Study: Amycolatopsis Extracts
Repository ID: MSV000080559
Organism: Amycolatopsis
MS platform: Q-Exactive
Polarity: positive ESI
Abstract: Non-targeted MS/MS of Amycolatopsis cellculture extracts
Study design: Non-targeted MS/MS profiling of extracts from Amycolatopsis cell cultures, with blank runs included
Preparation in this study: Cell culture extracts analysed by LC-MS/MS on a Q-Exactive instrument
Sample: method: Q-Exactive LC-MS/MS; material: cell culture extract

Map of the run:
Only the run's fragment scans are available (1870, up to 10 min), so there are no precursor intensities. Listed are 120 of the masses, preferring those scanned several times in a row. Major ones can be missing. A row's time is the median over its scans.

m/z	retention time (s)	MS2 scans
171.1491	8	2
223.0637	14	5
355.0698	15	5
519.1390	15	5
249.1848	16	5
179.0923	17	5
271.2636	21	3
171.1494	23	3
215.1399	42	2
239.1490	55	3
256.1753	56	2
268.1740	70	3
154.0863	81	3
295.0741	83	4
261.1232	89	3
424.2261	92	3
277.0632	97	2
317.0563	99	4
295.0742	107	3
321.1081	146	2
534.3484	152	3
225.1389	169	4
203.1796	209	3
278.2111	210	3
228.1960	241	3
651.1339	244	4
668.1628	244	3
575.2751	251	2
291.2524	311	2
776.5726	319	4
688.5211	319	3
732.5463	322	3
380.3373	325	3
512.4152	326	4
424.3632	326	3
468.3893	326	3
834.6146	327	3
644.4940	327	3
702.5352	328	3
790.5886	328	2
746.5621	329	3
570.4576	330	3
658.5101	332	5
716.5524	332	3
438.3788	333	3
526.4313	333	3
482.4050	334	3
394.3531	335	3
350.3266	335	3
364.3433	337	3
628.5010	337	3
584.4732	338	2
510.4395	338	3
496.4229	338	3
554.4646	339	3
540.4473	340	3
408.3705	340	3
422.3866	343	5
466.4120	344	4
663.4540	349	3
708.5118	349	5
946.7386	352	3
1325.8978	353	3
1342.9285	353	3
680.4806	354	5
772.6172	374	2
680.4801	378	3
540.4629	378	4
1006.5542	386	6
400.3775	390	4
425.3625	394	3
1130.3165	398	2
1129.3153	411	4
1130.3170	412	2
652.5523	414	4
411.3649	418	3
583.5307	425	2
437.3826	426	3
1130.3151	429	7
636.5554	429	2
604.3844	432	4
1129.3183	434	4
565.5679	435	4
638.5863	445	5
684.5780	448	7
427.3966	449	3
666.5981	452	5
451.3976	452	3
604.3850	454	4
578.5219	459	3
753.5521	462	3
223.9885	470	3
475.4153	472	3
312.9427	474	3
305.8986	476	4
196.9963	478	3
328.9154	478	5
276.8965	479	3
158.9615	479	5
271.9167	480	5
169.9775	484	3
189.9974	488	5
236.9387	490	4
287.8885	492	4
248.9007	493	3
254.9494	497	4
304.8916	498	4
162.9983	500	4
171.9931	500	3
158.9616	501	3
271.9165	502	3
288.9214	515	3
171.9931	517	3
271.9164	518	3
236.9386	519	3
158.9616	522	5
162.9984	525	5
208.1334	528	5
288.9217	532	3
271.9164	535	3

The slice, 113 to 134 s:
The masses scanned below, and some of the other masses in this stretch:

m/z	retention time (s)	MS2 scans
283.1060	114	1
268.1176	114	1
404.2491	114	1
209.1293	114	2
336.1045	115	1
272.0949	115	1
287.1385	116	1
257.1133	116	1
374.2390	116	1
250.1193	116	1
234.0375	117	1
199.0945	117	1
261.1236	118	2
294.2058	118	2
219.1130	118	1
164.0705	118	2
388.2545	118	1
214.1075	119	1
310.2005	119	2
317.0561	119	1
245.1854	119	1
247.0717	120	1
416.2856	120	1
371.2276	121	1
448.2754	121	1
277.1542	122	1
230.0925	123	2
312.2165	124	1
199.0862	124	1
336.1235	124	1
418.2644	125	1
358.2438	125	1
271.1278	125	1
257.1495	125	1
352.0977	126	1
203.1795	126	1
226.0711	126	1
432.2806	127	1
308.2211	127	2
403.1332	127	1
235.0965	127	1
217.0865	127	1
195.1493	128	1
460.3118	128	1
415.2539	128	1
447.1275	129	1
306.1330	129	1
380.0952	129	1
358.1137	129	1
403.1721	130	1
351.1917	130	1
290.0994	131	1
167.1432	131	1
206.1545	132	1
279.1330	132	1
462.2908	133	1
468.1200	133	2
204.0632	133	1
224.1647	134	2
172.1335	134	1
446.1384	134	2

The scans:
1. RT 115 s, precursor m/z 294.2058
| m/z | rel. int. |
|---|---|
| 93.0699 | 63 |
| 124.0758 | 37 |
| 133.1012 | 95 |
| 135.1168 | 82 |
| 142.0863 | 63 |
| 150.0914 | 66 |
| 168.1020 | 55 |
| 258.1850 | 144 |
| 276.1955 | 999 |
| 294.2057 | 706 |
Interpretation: C17H28NO3+; most likely C17H27NO3 as [M+H]+. No structure assigned. Estimated probability 0.95.
Peak formulas, by exact mass:
- 93.0699 = C7H9+
- 133.1012 = C10H13+
- 135.1168 = C10H15+
- 142.0863 = C7H12NO2+
- 150.0914 = C9H12NO+
- 168.1020 = C9H14NO2+
- 258.1850 = C17H24NO+ (2 H2O lost)
- 276.1955 = C17H26NO2+ (H2O lost)
- 294.2057 = C17H28NO3+ precursor

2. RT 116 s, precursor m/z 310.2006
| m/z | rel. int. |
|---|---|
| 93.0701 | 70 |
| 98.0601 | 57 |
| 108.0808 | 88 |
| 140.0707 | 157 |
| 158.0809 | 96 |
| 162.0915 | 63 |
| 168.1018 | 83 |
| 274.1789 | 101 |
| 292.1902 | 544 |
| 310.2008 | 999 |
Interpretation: Composition C17H28NO4+; not identified further. Estimated probability 0.96.
Peak formulas, by exact mass:
- 93.0701 = C7H9+
- 98.0601 = C5H8NO+
- 108.0808 = C7H10N+
- 140.0707 = C7H10NO2+
- 158.0809 = C7H12NO3+
- 162.0915 = C10H12NO+
- 168.1018 = C9H14NO2+
- 274.1789 = C17H24NO2+ (2 H2O lost)
- 292.1902 = C17H26NO3+ (H2O lost)
- 310.2008 = C17H28NO4+ precursor

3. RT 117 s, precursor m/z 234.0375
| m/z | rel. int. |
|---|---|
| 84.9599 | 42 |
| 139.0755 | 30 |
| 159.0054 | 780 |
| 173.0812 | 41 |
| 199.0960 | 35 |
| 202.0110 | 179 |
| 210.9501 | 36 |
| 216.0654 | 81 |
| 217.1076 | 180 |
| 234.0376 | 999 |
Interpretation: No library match. Candidate ion formulas, none certain: C4H13NO8P+, score 0.10; C9H9NNaO5+, score 0.09. Neutral losses: CH4O to 202.0110, C2H5NO2 to 159.0054.

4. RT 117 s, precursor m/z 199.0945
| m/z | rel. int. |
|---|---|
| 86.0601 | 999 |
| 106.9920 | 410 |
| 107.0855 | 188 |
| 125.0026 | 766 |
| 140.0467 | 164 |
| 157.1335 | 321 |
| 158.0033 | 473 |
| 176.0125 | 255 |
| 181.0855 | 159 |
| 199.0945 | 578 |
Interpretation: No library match. No formula scored well. Small ions: 107.0855 C8H11+.

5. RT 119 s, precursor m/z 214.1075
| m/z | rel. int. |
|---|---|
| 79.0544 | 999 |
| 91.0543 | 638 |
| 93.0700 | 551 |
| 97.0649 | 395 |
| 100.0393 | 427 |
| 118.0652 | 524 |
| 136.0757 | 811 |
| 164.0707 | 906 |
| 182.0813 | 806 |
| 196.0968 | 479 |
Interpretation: Composition C10H16NO4+; not identified further. Estimated probability 0.99.
Peak formulas, by exact mass:
- 79.0544 = C6H7+
- 91.0543 = C7H7+
- 93.0700 = C7H9+
- 97.0649 = C6H9O+
- 100.0393 = C4H6NO2+
- 118.0652 = C8H8N+
- 136.0757 = C8H10NO+ (C2H6O3 lost)
- 164.0707 = C9H10NO2+
- 182.0813 = C9H12NO3+ (CH4O lost)
- 196.0968 = C10H14NO3+ (H2O lost)

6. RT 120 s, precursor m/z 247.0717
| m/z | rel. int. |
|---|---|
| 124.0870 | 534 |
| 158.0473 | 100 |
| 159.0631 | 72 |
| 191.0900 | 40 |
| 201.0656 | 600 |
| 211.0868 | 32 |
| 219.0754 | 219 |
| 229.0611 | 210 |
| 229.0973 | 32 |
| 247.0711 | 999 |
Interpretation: C12H11N2O4+; most likely C12H10N2O4 as [M+H]+. No structure assigned. Estimated probability 0.94.
Peak formulas, by exact mass:
- 158.0473 = C9H6N2O+•
- 201.0656 = C11H9N2O2+ (CH2O2 lost)
- 219.0754 = C11H11N2O3+ (CO lost)
- 229.0611 = C12H9N2O3+ (H2O lost)
- 247.0711 = C12H11N2O4+ precursor
Candidates for C12H10N2O4 [M+H]+, with the chance of each:
- Dipyrimicin A, COc1cc(C(=O)O)nc(-c2ccccn2)c1O: 0.22
- COc1cccc2c1OCc1nc(C(=O)O)cn1-2: 0.05
- COc1ccc2c(c1)-c1n[nH]c(C(=O)O)c1CO2: 0.03
- COC1=CC(=O)c2nc(C(=O)O)cc(C)c2C1=N (in silico): 0.03
- none of these: 0.67

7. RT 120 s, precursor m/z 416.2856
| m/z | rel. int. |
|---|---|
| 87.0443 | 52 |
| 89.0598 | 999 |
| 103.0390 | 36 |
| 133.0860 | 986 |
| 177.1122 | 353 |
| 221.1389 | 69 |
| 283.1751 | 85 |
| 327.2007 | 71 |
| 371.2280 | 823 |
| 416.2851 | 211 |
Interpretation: C18H42NO9+; most likely C18H38O9 as [M+NH4]+. No structure assigned. Estimated probability 0.84. Class: Organooxygen compounds.
Peak formulas, by exact mass:
- 87.0443 = C4H7O2+
- 89.0598 = C4H9O2+
- 133.0860 = C6H13O3+
- 177.1122 = C8H17O4+
- 221.1389 = C10H21O5+
- 283.1751 = C12H27O7+
- 327.2007 = C14H31O8+ (C4H11NO lost)
- 371.2280 = C16H35O9+ (C2H7N lost)
- 416.2851 = C18H42NO9+ precursor
Candidates for C18H38O9 [M+NH4]+, with the chance of each:
- 3,6,9,12,15,18,21,24-octaoxahexacosan-1-ol, CCOCCOCCOCCOCCOCCOCCOCCOCCO: 0.41
- none of these: 0.59

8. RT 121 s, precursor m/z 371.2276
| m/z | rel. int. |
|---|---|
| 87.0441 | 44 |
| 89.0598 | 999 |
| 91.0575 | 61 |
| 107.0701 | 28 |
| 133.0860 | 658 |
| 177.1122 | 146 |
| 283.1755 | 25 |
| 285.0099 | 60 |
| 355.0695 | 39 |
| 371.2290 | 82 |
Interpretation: Best structure, with high confidence: Octaethylene glycol, OCCOCCOCCOCCOCCOCCOCCOCCO (C16H34O9, [M+H]+). Estimated probability 0.92.
Peak formulas, by exact mass:
- 87.0441 = C4H7O2+
- 89.0598 = C4H9O2+ from *CCOCCO
- 133.0860 = C6H13O3+ from *CCOCCOCCO
- 177.1122 = C8H17O4+ from *CCOCCOCCOCCO
- 371.2290 = C16H35O9+ precursor
Candidates for C16H34O9 [M+H]+, with the chance of each:
- Octaethylene glycol, OCCOCCOCCOCCOCCOCCOCCOCCO: 0.92
- none of these: 0.08

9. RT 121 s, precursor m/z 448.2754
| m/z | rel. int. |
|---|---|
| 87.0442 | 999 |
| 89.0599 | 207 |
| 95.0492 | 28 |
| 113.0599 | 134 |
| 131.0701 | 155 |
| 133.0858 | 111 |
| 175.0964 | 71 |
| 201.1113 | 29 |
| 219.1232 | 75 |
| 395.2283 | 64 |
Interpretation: Ion formula probably C18H42NO11+. Estimated probability 0.66.
Peak formulas, by exact mass:
- 87.0442 = C4H7O2+
- 89.0599 = C4H9O2+
- 113.0599 = C6H9O2+
- 131.0701 = C6H11O3+
- 133.0858 = C6H13O3+
- 175.0964 = C8H15O4+
- 219.1232 = C10H19O5+
- 395.2283 = C18H35O9+ (2 H2O + NH3 lost)

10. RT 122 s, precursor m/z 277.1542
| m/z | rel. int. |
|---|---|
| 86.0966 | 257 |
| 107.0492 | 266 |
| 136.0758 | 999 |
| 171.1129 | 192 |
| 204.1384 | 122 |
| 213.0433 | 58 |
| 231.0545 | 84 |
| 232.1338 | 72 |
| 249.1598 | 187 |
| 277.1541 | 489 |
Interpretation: Cyclo(Tyr-Leu), C15H20N2O3, [M+H]+, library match (level 2). SMILES O=C1NC(CC(C)C)C(=O)NC1Cc1ccc(O)cc1 Stereochemistry is not determined.
Peak formulas, by exact mass:
- 86.0966 = C5H12N+
- 107.0492 = C7H7O+
- 136.0758 = C8H10NO+
- 171.1129 = C8H15N2O2+
- 204.1384 = C13H18NO+ (C2H3NO2 lost)
- 232.1338 = C14H18NO2+ (CH3NO lost)
- 249.1598 = C14H21N2O2+ (CO lost)
- 277.1541 = C15H21N2O3+ precursor

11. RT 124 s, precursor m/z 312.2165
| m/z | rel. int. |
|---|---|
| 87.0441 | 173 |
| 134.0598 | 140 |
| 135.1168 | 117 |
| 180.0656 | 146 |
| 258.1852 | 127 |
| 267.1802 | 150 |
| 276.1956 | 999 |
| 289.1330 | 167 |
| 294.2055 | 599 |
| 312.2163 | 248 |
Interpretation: C17H30NO4+; most likely C17H29NO4 as [M+H]+. No structure assigned. Estimated probability 0.72.
Peak formulas, by exact mass:
- 87.0441 = C4H7O2+
- 134.0598 = C8H8NO+
- 135.1168 = C10H15+
- 258.1852 = C17H24NO+ (3 H2O lost)
- 276.1956 = C17H26NO2+ (2 H2O lost)
- 294.2055 = C17H28NO3+ (H2O lost)
- 312.2163 = C17H30NO4+ precursor

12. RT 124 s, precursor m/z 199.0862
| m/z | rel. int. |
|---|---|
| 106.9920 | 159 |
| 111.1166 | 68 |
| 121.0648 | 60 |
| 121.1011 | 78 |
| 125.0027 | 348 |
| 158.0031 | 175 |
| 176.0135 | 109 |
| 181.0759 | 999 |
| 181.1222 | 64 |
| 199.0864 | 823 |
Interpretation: C12H11N2O+; most likely C12H10N2O as [M+H]+. No structure assigned. Estimated probability 0.94.
Peak formulas, by exact mass:
- 121.0648 = C8H9O+ (C4H2N2 lost)
- 181.0759 = C12H9N2+ (H2O lost)
- 199.0864 = C12H11N2O+ precursor
Candidates for C12H10N2O [M+H]+, with the chance of each:
- OCc1nccc2c1[nH]c1ccccc12: 0.07
- 9H-pyrido[3,4-b]indol-3-ylmethanol, OCc1cc2c(cn1)[nH]c1ccccc12: 0.05
- 4-Nitrosodiphenylamine, O=Nc1ccc(Nc2ccccc2)cc1: 0.03
- none of these: 0.85

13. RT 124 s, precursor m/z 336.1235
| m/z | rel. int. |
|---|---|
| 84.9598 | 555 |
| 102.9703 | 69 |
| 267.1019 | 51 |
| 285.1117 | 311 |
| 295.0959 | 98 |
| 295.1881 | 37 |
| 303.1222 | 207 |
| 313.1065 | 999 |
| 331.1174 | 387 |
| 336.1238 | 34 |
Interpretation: Reads as calcium adduct ion (CaC14H22N3O4+). Estimated probability 0.66.

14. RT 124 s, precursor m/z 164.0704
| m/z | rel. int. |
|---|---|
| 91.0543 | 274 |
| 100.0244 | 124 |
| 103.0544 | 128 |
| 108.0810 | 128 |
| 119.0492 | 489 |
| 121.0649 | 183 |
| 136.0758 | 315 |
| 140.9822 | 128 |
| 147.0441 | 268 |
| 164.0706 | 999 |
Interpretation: Composition C9H10NO2+; not identified further. Estimated probability 1.00.
Peak formulas, by exact mass:
- 91.0543 = C7H7+ (C2H3NO2 lost)
- 103.0544 = C8H7+ (CH3NO2 lost)
- 108.0810 = C7H10N+ (C2O2 lost)
- 119.0492 = C8H7O+ (CH3NO lost)
- 121.0649 = C8H9O+ (HNCO lost)
- 136.0758 = C8H10NO+ (CO lost)
- 147.0441 = C9H7O2+ (NH3 lost)
- 164.0706 = C9H10NO2+ precursor

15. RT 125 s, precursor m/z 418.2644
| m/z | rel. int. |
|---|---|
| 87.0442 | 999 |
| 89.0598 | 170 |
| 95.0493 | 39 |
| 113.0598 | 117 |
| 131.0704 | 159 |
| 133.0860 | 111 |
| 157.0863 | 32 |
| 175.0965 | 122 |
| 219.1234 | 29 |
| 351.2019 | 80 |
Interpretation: [M+NH4]+ of C17H36O10; a weak lead is COC(O)COCCOCCOCCOCCOCCOCCOCCO or something close to it. Estimated probability 0.51.
Peak formulas, by exact mass:
- 87.0442 = C4H7O2+
- 89.0598 = C4H9O2+
- 113.0598 = C6H9O2+
- 131.0704 = C6H11O3+
- 133.0860 = C6H13O3+
- 175.0965 = C8H15O4+
- 351.2019 = C16H31O8+
Candidates for C17H36O10 [M+NH4]+, with the chance of each:
- COC(O)COCCOCCOCCOCCOCCOCCOCCO: 0.17
- none of these: 0.83

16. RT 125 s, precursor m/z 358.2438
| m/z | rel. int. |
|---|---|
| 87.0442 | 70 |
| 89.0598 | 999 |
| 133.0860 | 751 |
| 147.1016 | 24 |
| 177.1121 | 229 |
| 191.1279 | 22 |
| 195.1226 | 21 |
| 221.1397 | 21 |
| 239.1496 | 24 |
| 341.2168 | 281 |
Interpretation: C15H36NO8+; most likely C15H32O8 as [M+NH4]+. No structure assigned. Estimated probability 1.00.
Peak formulas, by exact mass:
- 87.0442 = C4H7O2+
- 89.0598 = C4H9O2+
- 133.0860 = C6H13O3+
- 177.1121 = C8H17O4+
- 341.2168 = C15H33O8+ (NH3 lost)

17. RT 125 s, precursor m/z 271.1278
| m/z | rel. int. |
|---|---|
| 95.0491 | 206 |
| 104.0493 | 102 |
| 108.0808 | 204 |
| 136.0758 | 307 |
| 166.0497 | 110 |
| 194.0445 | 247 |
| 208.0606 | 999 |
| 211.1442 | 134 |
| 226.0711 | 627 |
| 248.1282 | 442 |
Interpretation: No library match. No formula scored well. Neutral losses: C2H7N to 226.0711. Small ions: 108.0808 C7H10N+, 104.0493 C7H6N+.

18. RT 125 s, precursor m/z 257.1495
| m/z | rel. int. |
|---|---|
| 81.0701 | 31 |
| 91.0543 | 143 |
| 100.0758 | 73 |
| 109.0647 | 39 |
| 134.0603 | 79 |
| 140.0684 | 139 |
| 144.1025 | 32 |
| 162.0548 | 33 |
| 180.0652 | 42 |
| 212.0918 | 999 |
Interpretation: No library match. Candidate ion formulas, none certain: C12H21N2O4+, score 0.81. If right, neutral C12H20N2O4, [M+H]+. If C12H21N2O4+: peaks explained: 212.0918 C10H14NO4+, 180.0652 C9H10NO3+, 134.0603 C8H8NO+, 100.0758 C5H10NO+, 91.0543 C7H7+. Neutral losses: C2H7N to 212.0918.

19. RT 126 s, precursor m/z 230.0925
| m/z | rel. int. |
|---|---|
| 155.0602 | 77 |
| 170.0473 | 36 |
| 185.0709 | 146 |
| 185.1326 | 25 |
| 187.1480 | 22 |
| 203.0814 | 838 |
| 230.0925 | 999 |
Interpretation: C12H12N3O2+; most likely C12H11N3O2 as [M+H]+. No structure assigned. Estimated probability 1.00.
Peak formulas, by exact mass:
- 155.0602 = C10H7N2+ (C2H5NO2 lost)
- 185.0709 = C11H9N2O+ (CH3NO lost)
- 203.0814 = C11H11N2O2+ (HCN lost)
- 230.0925 = C12H12N3O2+ precursor
Candidates for C12H11N3O2 [M+H]+, with the chance of each:
- Caerulomycinamide, COc1cc(C(N)=O)nc(-c2ccccn2)c1: 0.48
- none of these: 0.52

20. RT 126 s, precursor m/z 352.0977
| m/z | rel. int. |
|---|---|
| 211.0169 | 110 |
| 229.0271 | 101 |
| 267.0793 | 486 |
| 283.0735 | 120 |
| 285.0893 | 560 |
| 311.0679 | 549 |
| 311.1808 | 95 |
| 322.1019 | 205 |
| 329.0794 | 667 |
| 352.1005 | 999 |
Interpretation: Reads as iron adduct ion (FeC14H22N3O4+). A better scan would help confirm this. Estimated probability 0.69.

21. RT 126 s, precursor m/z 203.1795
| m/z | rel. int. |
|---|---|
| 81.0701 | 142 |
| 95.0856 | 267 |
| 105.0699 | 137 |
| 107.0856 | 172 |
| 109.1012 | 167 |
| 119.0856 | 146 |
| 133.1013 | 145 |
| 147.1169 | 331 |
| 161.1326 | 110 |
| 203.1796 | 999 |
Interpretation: Composition C15H23+; not identified further. Estimated probability 1.00.
Peak formulas, by exact mass:
- 81.0701 = C6H9+
- 95.0856 = C7H11+
- 105.0699 = C8H9+ (C7H14 lost)
- 107.0856 = C8H11+ (C7H12 lost)
- 109.1012 = C8H13+ (C7H10 lost)
- 119.0856 = C9H11+ (C6H12 lost)
- 133.1013 = C10H13+ (C5H10 lost)
- 147.1169 = C11H15+ (C4H8 lost)
- 161.1326 = C12H17+ (C3H6 lost)
- 203.1796 = C15H23+ precursor

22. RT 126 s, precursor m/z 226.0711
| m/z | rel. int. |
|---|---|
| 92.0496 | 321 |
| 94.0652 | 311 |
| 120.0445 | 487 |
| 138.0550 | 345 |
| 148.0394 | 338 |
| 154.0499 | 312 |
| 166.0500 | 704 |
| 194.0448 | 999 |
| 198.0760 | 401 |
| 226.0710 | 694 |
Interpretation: Composition C10H12NO5+; not identified further. Estimated probability 0.99.
Peak formulas, by exact mass:
- 92.0496 = C6H6N+
- 94.0652 = C6H8N+
- 120.0445 = C7H6NO+
- 138.0550 = C7H8NO2+ (C3H4O3 lost)
- 148.0394 = C8H6NO2+ (C2H6O3 lost)
- 154.0499 = C7H8NO3+ (C3H4O2 lost)
- 166.0500 = C8H8NO3+ (C2H4O2 lost)
- 194.0448 = C9H8NO4+ (CH4O lost)
- 198.0760 = C9H12NO4+ (CO lost)
- 226.0710 = C10H12NO5+ precursor

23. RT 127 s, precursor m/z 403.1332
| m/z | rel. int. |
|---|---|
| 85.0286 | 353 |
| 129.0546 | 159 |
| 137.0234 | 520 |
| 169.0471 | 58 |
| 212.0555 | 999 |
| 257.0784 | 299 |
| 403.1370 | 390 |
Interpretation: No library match. Candidate ion formulas, none certain: C14H24N2NaO10+, score 0.40; C16H23N2O10+, score 0.13. Small ions: 85.0286 C4H5O2+.

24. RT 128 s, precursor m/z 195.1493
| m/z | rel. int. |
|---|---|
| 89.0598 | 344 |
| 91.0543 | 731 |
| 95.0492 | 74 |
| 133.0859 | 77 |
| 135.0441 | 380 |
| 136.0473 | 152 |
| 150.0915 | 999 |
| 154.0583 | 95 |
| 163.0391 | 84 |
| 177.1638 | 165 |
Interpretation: Ion formula probably C11H19N2O+. Estimated probability 0.89.
Peak formulas, by exact mass:
- 91.0543 = C7H7+
- 95.0492 = C6H7O+
- 150.0915 = C9H12NO+ (C2H7N lost)

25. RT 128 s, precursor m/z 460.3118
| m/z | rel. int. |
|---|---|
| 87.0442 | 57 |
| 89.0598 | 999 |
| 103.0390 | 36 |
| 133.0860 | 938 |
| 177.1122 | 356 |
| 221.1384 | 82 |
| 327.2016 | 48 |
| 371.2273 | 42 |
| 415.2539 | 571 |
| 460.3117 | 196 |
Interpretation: Tentatively PEG-10EO, CCOCCOCCOCCOCCOCCOCCOCCOCCOCCO (C20H42O10, [M+NH4]+). Estimated probability 0.55.
Peak formulas, by exact mass:
- 87.0442 = C4H7O2+
- 89.0598 = C4H9O2+
- 133.0860 = C6H13O3+
- 177.1122 = C8H17O4+
- 221.1384 = C10H21O5+
- 327.2016 = C14H31O8+
- 371.2273 = C16H35O9+ (C4H11NO lost)
- 415.2539 = C18H39O10+ (C2H7N lost)
- 460.3117 = C20H46NO10+ precursor
Candidates for C20H42O10 [M+NH4]+, with the chance of each:
- PEG-10EO, CCOCCOCCOCCOCCOCCOCCOCCOCCOCCO: 0.55
- none of these: 0.45

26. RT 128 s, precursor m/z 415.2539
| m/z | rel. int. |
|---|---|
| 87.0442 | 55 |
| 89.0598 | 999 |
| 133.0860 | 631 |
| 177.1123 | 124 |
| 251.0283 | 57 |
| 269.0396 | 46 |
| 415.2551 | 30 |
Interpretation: Best structure, with high confidence: Nonaethylene glycol, OCCOCCOCCOCCOCCOCCOCCOCCOCCO (C18H38O10, [M+H]+). Estimated probability 0.92. Class: Organooxygen compounds.
Peak formulas, by exact mass:
- 87.0442 = C4H7O2+
- 89.0598 = C4H9O2+ from *CCOCCO
- 133.0860 = C6H13O3+ from *CCOCCOCCO
- 177.1123 = C8H17O4+ from *CCOCCOCCOCCO
- 415.2551 = C18H39O10+ precursor
Candidates for C18H38O10 [M+H]+, with the chance of each:
- Nonaethylene glycol, OCCOCCOCCOCCOCCOCCOCCOCCOCCO: 0.92
- none of these: 0.08

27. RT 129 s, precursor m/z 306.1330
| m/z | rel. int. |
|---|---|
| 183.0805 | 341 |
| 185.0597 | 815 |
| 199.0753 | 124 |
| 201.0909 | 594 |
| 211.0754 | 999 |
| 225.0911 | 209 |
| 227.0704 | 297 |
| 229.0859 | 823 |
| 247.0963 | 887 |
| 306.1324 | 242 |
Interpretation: Composition C16H20NO5+; not identified further. Estimated probability 0.99.
Peak formulas, by exact mass:
- 183.0805 = C13H11O+
- 185.0597 = C12H9O2+
- 199.0753 = C13H11O2+
- 201.0909 = C13H13O2+
- 211.0754 = C14H11O2+
- 225.0911 = C15H13O2+
- 227.0704 = C14H11O3+
- 229.0859 = C14H13O3+ (C2H7NO2 lost)
- 247.0963 = C14H15O4+ (C2H5NO lost)
- 306.1324 = C16H20NO5+ precursor

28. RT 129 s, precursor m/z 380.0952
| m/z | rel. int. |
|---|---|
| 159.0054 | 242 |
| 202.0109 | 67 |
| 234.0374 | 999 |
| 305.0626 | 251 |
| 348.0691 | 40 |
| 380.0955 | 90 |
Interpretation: C15H19NNaO9+; most likely C15H19NO9 as [M+Na]+. No structure assigned. Estimated probability 0.99.
Peak formulas, by exact mass:
- 159.0054 = C7H4NaO3+
- 202.0109 = C8H5NNaO4+
- 234.0374 = C9H9NNaO5+
- 305.0626 = C13H14NaO7+ (C2H5NO2 lost)
- 348.0691 = C14H15NNaO8+ (CH4O lost)
- 380.0955 = C15H19NNaO9+ precursor

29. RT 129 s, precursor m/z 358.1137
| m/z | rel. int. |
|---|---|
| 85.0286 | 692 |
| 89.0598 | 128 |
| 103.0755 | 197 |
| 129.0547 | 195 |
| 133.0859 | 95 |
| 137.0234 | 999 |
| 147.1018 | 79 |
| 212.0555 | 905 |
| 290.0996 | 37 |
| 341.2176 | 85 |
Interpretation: Elutes with scan 28, and together they fit one molecule, C15H19NO9, as [M+Na]+ there and [M+H]+ here. That would make the ion C15H20NO9+.
Peak formulas, by exact mass:
- 85.0286 = C4H5O2+
- 89.0598 = C4H9O2+
- 103.0755 = C5H11O2+
- 129.0547 = C6H9O3+
- 133.0859 = C6H13O3+
- 137.0234 = C7H5O3+
- 147.1018 = C7H15O3+
- 212.0555 = C9H10NO5+

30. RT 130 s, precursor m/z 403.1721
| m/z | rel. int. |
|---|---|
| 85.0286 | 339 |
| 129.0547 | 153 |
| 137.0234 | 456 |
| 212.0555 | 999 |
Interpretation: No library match. Candidate ion formulas, none certain: C17H27N2O9+, score 0.37; C18H31N2O4S2+, score 0.11. Small ions: 85.0286 C4H5O2+.

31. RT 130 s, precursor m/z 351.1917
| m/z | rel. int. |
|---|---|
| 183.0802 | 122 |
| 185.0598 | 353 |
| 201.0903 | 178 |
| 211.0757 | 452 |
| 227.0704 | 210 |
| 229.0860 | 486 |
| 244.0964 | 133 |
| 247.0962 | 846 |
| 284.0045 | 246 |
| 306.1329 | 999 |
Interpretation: Ion formula probably C18H27N2O5+. Estimated probability 0.51.
Peak formulas, by exact mass:
- 183.0802 = C13H11O+
- 185.0598 = C12H9O2+
- 201.0903 = C13H13O2+
- 247.0962 = C14H15O4+
- 306.1329 = C16H20NO5+ (C2H7N lost)

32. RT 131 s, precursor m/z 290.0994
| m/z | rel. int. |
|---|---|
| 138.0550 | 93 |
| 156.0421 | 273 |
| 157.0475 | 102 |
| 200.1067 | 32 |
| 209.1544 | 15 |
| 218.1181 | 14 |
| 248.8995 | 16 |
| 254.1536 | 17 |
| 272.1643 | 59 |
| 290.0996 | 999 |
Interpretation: Ion formula probably C13H17NNaO5+. Estimated probability 0.70.
Peak formulas, by exact mass:
- 138.0550 = C7H8NO2+
- 156.0421 = C8H7NNaO+
- 290.0996 = C13H17NNaO5+ precursor

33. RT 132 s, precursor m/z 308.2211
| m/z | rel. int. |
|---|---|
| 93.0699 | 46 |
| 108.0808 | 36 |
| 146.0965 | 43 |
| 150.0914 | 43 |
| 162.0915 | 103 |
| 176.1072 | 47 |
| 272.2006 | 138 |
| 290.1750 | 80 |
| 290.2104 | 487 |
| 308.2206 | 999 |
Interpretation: Ion formula probably C18H30NO3+. Estimated probability 0.59.
Peak formulas, by exact mass:
- 93.0699 = C7H9+
- 108.0808 = C7H10N+
- 146.0965 = C10H12N+
- 150.0914 = C9H12NO+
- 162.0915 = C10H12NO+
- 176.1072 = C11H14NO+
- 272.2006 = C18H26NO+ (2 H2O lost)
- 290.2104 = C18H28NO2+ (H2O lost)
- 308.2206 = C18H30NO3+ precursor

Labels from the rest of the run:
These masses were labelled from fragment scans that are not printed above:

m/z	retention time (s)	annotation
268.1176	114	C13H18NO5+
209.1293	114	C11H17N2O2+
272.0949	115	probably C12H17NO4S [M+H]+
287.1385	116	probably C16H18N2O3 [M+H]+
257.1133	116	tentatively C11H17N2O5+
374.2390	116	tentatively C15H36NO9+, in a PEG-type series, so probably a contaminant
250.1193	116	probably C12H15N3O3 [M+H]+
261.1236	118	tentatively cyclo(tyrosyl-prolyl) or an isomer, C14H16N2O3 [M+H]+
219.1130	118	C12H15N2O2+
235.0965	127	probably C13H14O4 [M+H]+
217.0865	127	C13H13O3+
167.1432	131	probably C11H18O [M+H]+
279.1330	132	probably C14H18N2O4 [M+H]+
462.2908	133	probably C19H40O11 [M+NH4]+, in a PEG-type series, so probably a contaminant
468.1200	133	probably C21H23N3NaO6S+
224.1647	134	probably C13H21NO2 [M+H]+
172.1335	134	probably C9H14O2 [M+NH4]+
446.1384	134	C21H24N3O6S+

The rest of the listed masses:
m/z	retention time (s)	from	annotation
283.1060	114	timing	probably [M+Na]+ of the molecule that gives 261.1236 (tentatively cyclo(tyrosyl-prolyl) or an isomer)
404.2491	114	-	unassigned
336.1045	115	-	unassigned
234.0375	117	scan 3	unassigned
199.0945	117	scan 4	unassigned
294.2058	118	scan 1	probably C17H27NO3 [M+H]+
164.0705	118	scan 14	C9H10NO2+
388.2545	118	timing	probably [M+NH4]+ of the molecule that gives 371.2276 (Octaethylene glycol), usually a lab contaminant
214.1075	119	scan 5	C10H16NO4+
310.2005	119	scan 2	C17H28NO4+
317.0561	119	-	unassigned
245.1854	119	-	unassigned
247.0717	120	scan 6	probably C12H10N2O4 [M+H]+
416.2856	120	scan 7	probably C18H38O9 [M+NH4]+, in a PEG-type series, so probably a contaminant
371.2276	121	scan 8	Octaethylene glycol, C16H34O9 [M+H]+, usually a lab contaminant
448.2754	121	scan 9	tentatively C18H42NO11+
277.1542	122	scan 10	putatively Cyclo(Tyr-Leu) or an isomer, C15H20N2O3 [M+H]+
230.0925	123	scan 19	probably C12H11N3O2 [M+H]+
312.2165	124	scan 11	probably C17H29NO4 [M+H]+
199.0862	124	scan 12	probably C12H10N2O [M+H]+
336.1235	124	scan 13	probably a calcium adduct ion
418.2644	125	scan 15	tentatively COC(O)COCCOCCOCCOCCOCCOCCOCCO or an isomer, C17H36O10 [M+NH4]+, usually a lab contaminant
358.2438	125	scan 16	probably C15H32O8 [M+NH4]+, in a PEG-type series, so probably a contaminant
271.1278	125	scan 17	unassigned
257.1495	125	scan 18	unassigned
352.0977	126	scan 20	probably an iron adduct ion
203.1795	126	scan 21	C15H23+
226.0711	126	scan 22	C10H12NO5+
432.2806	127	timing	probably [M+NH4]+ of the molecule that gives 415.2539 (Nonaethylene glycol), usually a lab contaminant
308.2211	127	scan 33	tentatively C18H30NO3+
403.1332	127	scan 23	unassigned
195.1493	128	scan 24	tentatively C11H19N2O+
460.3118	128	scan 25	tentatively PEG-10EO, C20H42O10 [M+NH4]+, usually a lab contaminant
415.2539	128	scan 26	Nonaethylene glycol, C18H38O10 [M+H]+, usually a lab contaminant
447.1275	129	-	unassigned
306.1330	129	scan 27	C16H20NO5+
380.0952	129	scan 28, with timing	probably [M+Na]+ of the molecule that gives 358.1137 (C15H19NO9)
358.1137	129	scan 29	probably C15H19NO9 [M+H]+
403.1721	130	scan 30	unassigned
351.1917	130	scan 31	tentatively C18H27N2O5+
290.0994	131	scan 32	tentatively C13H17NNaO5+
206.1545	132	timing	probably [M+H-H2O]+ of the molecule that gives 224.1647 (C13H21NO2)
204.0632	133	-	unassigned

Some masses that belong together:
- At 118 s, 2 masses probably come from one molecule, tentatively cyclo(tyrosyl-prolyl) or an isomer (C14H16N2O3): 261.1236 [M+H]+ and 283.1060 [M+Na]+.
- At 121 s, 2 masses probably come from one molecule, Octaethylene glycol (C16H34O9), usually a lab contaminant: 371.2276 [M+H]+ and 388.2545 [M+NH4]+.
- At 128 s, 2 masses probably come from one molecule, Nonaethylene glycol (C18H38O10), usually a lab contaminant: 415.2539 [M+H]+ and 432.2806 [M+NH4]+.
- At 129 s, 2 masses probably come from one molecule, C15H19NO9: 358.1137 [M+H]+ and 380.0952 [M+Na]+.
- At 134 s, 2 masses probably come from one molecule, C13H21NO2: 224.1647 [M+H]+ and 206.1545 [M+H-H2O]+.